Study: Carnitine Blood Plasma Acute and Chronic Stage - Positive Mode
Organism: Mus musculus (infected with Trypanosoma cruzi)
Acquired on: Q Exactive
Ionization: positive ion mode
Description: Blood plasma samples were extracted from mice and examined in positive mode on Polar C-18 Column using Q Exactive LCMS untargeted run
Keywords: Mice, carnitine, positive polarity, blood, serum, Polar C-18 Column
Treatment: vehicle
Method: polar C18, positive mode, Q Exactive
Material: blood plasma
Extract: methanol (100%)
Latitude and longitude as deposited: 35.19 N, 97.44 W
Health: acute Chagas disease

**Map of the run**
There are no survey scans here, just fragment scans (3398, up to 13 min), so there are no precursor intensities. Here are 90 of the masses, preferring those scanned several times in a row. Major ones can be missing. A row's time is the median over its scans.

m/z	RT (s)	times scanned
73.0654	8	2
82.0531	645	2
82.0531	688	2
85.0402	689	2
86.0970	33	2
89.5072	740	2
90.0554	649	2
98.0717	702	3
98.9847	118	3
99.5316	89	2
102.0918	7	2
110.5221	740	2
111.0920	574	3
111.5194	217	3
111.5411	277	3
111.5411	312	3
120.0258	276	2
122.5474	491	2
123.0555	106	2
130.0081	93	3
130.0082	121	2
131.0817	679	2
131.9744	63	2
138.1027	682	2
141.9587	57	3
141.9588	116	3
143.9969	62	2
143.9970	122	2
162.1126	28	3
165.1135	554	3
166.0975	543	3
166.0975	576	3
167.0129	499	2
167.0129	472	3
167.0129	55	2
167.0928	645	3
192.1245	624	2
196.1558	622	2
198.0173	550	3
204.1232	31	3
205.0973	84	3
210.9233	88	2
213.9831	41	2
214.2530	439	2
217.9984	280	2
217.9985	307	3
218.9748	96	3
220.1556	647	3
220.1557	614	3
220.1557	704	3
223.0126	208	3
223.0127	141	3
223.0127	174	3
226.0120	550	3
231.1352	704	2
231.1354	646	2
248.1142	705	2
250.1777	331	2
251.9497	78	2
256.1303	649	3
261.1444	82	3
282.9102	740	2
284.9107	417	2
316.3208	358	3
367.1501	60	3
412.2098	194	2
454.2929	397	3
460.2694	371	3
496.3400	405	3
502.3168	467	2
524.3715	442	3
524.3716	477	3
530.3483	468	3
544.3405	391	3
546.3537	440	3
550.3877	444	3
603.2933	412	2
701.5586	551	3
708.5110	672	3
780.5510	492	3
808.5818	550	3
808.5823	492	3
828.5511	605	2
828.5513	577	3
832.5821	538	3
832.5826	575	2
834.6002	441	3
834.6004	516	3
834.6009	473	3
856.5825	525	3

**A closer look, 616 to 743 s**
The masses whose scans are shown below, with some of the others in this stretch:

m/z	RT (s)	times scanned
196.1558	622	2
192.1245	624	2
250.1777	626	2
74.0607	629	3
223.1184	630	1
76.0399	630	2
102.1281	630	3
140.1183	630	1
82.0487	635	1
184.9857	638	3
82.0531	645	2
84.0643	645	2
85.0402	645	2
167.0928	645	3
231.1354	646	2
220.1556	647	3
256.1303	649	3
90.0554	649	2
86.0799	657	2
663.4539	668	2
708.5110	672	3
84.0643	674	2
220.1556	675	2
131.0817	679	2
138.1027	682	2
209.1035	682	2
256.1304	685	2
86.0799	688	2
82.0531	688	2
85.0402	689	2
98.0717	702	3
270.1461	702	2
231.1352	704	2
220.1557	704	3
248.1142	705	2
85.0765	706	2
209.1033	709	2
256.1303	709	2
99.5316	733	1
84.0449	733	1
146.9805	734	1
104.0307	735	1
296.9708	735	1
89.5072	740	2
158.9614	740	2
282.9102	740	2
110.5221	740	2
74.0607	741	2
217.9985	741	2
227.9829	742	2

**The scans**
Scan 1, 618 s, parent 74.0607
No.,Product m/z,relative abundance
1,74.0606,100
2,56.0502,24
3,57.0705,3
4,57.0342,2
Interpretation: Ion formula probably C3H8NO+.
Fragment ions:
  74.0606 C3H8NO+ precursor
  57.0342 C3H5O+
  56.0502 C3H6N+
Chance of each structure for C3H7NO [M+H]+:
  2-aminoprop-2-en-1-ol, C=C(N)CO: 15%
  N-Methylacetamide, CNC(C)=O: 11%
  Propanamide, CCC(N)=O: 9%
  3-aminoprop-2-en-1-ol, NC=CCO: 8%
  Aminoacetone, CC(=O)CN: 7%
  none of these: 50%

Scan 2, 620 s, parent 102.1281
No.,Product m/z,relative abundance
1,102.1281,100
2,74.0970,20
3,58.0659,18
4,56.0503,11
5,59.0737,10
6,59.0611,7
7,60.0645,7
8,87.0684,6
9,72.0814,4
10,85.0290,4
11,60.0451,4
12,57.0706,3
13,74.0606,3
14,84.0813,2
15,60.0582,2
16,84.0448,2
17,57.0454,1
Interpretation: Tentatively Triethylamine, CCN(CC)CC (C6H15N, [M+H]+). Class: Organonitrogen compounds.
Fragment ions:
  102.1281 C6H16N+ precursor
  74.0970 C4H12N+
  72.0814 C4H10N+
  58.0659 C3H8N+
  57.0706 C4H9+
Chance of each structure for C6H15N [M+H]+:
  Triethylamine, CCN(CC)CC: 58%
  N,N-dimethylbutylamine, CCCCN(C)C: 4%
  hexylamine, CCCCCCN: 3%
  none of these: 35%

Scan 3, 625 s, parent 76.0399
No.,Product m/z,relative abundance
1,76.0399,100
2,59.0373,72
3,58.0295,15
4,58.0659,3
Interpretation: Ion formula probably C2H6NO2+.
Fragment ions:
  76.0399 C2H6NO2+ precursor
  58.0295 C2H4NO+
Chance of each structure for C2H5NO2 [M+H]+:
  N,N-dihydroxyethenamine, C=CN(O)O: 11%
  Glycine, NCC(=O)O: 8%
  Nitroethane, CC[N+](=O)[O-]: 6%
  2-hydroxyacetamide, NC(=O)CO: 5%
  Acetohydroxamic acid, CC(=O)NO: 4%
  none of these: 66%

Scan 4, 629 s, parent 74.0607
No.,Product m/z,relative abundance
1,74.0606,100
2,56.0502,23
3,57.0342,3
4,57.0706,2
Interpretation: Ion formula probably C3H8NO+.
Fragment ions:
  74.0606 C3H8NO+ precursor
  57.0342 C3H5O+
  56.0502 C3H6N+
Chance of each structure for C3H7NO [M+H]+:
  2-aminoprop-2-en-1-ol, C=C(N)CO: 15%
  N-Methylacetamide, CNC(C)=O: 11%
  Propanamide, CCC(N)=O: 9%
  3-aminoprop-2-en-1-ol, NC=CCO: 8%
  Aminoacetone, CC(=O)CN: 7%
  none of these: 50%

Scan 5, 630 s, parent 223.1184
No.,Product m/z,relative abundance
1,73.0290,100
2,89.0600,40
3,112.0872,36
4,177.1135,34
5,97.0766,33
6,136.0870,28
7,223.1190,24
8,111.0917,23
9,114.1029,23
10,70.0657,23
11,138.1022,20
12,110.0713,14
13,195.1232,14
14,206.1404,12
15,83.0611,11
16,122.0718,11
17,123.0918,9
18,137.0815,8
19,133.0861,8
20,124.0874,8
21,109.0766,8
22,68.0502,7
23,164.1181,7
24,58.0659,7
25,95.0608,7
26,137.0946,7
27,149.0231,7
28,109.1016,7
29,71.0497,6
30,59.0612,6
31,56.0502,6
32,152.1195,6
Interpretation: Losses from the precursor: CO to 195.1232, CH2O2 to 177.1135. By mass alone: 164.1181 C9H14N3+, 138.1022 C7H12N3+, 136.0870 C7H10N3+, 124.0874 C6H10N3+, 123.0918 C7H11N2+, 114.1029 C5H12N3+, 112.0872 C5H10N3+, 111.0917 C6H11N2+, 110.0713 C5H8N3+, 109.0766 C6H9N2+, 97.0766 C5H9N2+, 95.0608 C5H7N2+, 89.0600 C4H9O2+, 83.0611 C4H7N2+, 73.0290 C3H5O2+, 71.0497 C4H7O+, 70.0657 C4H8N+, 68.0502 C4H6N+, 59.0612 C2H7N2+, 58.0659 C3H8N+, 56.0502 C3H6N+. Commonly read as 89.0600 (polyethylene glycol unit), 70.0657 (proline immonium), though other structures fit. Ranked ion formulas (unconfirmed): C10H15N4O2+ 0.37. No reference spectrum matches.

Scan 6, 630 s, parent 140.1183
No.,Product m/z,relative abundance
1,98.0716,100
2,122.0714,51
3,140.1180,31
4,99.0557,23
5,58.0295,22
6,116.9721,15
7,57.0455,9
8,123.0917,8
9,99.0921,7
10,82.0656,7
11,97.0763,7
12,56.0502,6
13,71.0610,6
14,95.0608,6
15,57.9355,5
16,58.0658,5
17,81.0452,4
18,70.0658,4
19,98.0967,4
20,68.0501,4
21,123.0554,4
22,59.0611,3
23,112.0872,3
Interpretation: Ion formula C7H14N3+; adduct and structure open.

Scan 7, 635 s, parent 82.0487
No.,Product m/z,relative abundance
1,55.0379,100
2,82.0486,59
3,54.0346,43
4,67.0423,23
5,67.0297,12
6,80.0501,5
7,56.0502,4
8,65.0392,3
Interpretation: Losses from the precursor: HCN to 55.0379. Formula: undetermined. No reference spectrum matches.

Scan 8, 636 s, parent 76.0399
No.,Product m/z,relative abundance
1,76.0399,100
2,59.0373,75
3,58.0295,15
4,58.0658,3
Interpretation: Ion formula probably C2H6NO2+.
Fragment ions:
  76.0399 C2H6NO2+ precursor
  58.0295 C2H4NO+
Chance of each structure for C2H5NO2 [M+H]+:
  N,N-dihydroxyethenamine, C=CN(O)O: 11%
  Glycine, NCC(=O)O: 8%
  Nitroethane, CC[N+](=O)[O-]: 6%
  2-hydroxyacetamide, NC(=O)CO: 5%
  Acetohydroxamic acid, CC(=O)NO: 4%
  none of these: 66%

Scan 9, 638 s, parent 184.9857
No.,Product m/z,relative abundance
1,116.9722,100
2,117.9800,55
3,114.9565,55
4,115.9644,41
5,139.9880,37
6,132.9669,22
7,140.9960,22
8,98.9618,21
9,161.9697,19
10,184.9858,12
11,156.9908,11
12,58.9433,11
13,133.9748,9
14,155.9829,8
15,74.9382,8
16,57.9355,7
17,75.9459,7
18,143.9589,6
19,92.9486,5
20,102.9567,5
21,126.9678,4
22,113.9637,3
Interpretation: Reads as inorganic or metal-containing ion.

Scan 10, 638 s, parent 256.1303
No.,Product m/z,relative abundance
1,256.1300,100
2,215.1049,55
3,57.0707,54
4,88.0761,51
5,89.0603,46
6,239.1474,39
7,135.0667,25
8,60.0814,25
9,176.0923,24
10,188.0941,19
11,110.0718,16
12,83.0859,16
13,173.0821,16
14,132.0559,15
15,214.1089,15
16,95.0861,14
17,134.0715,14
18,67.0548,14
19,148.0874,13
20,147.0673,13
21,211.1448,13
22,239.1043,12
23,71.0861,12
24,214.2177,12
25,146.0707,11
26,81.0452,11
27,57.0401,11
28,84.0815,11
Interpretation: Losses from the precursor: NH3 to 239.1043, C6H10O4 to 110.0718. By mass alone: 148.0874 C8H10N3+, 134.0715 C7H8N3+, 110.0718 C5H8N3+, 95.0861 C7H11+, 89.0603 C4H9O2+, 88.0761 C4H10NO+, 84.0815 C5H10N+, 83.0859 C6H11+, 81.0452 C4H5N2+, 71.0861 C5H11+, 67.0548 C5H7+, 60.0814 C3H10N+, 57.0707 C4H9+. Commonly read as 110.0718 (histidine immonium), 89.0603 (polyethylene glycol unit), 84.0815 (lysine or pipecolate immonium), though other structures fit. Formula: undetermined. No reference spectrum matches.

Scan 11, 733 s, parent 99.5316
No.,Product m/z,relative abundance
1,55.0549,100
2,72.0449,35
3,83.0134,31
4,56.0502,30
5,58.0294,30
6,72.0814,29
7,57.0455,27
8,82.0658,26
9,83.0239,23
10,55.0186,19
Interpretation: Formula: undetermined. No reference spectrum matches.

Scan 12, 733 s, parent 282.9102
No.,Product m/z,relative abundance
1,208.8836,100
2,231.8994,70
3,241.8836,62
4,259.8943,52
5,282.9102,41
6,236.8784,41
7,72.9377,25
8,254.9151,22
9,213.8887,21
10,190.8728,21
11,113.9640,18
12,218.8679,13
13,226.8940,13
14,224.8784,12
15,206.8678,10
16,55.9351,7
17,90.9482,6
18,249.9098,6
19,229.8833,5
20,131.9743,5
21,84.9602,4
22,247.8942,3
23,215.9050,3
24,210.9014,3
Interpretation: Reads as inorganic or metal-containing ion.

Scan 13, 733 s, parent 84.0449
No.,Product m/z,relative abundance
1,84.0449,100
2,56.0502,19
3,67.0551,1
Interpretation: C4H6NO+; most likely C4H5NO as [M+H]+. No structure assigned.
Fragment ions:
  84.0449 C4H6NO+ precursor
  56.0502 C3H6N+

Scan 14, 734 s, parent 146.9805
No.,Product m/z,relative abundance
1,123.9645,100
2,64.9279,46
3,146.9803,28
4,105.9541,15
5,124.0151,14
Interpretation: Reads as inorganic or metal-containing ion.

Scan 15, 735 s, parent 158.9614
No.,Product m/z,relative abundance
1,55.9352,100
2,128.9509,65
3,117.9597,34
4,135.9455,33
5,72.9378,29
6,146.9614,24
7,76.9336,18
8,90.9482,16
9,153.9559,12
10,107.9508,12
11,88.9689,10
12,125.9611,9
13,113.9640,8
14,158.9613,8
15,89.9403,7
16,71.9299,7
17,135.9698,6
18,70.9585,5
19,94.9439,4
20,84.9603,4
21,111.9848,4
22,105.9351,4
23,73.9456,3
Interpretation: Reads as salt cluster ion.

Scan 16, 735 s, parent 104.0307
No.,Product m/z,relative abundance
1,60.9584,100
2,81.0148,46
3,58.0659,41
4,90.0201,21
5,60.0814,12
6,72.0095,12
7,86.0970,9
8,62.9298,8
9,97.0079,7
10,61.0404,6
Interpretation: Formula: undetermined. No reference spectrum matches.

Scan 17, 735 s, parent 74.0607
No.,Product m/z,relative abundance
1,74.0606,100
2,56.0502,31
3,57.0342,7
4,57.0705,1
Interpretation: Ion formula probably C3H8NO+.
Fragment ions:
  74.0606 C3H8NO+ precursor
  57.0342 C3H5O+
  56.0502 C3H6N+
Chance of each structure for C3H7NO [M+H]+:
  2-aminoprop-2-en-1-ol, C=C(N)CO: 15%
  N-Methylacetamide, CNC(C)=O: 11%
  Propanamide, CCC(N)=O: 9%
  3-aminoprop-2-en-1-ol, NC=CCO: 8%
  Aminoacetone, CC(=O)CN: 7%
  none of these: 50%

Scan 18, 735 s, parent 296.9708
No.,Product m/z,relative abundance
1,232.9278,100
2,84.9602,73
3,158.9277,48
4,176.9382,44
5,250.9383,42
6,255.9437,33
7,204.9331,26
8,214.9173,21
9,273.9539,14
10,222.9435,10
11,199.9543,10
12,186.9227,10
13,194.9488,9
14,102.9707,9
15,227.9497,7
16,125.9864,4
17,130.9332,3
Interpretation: Reads as inorganic or metal-containing ion.

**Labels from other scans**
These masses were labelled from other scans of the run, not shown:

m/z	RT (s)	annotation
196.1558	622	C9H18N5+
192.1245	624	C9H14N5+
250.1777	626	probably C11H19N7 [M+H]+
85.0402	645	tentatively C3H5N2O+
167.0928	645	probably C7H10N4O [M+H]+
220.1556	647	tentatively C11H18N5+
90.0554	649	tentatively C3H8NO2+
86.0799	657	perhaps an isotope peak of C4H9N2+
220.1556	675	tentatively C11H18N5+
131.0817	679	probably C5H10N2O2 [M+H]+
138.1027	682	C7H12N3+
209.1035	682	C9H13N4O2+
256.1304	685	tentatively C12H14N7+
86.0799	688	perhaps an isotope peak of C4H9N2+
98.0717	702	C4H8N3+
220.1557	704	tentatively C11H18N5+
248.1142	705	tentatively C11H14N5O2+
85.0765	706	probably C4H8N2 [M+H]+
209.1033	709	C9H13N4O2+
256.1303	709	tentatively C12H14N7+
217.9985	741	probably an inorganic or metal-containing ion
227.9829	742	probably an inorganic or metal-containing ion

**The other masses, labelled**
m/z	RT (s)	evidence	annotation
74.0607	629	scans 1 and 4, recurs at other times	tentatively C3H8NO+ (perhaps background, or a peak's tail)
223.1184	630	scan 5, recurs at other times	unassigned (perhaps background, or a peak's tail)
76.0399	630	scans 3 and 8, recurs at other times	tentatively C2H6NO2+ (perhaps background, or a peak's tail)
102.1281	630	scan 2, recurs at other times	tentatively Triethylamine, C6H15N [M+H]+, usually a lab contaminant (perhaps background, or a peak's tail)
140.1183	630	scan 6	probably C7H14N3+
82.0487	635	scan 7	unassigned
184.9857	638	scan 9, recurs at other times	probably an inorganic or metal-containing ion (perhaps background, or a peak's tail)
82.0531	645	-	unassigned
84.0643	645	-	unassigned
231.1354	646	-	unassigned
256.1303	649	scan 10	unassigned
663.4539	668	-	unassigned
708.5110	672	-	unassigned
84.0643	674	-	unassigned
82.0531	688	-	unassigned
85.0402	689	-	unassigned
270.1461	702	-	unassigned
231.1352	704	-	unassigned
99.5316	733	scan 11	unassigned
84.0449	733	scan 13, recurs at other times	probably C4H5NO [M+H]+ (perhaps background, or a peak's tail)
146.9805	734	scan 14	probably an inorganic or metal-containing ion
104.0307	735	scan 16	unassigned
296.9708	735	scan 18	probably an inorganic or metal-containing ion
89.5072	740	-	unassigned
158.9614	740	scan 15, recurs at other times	probably a salt cluster ion (perhaps background, or a peak's tail)
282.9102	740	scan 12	probably an inorganic or metal-containing ion
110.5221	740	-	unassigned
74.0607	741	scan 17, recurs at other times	tentatively C3H8NO+ (perhaps background, or a peak's tail)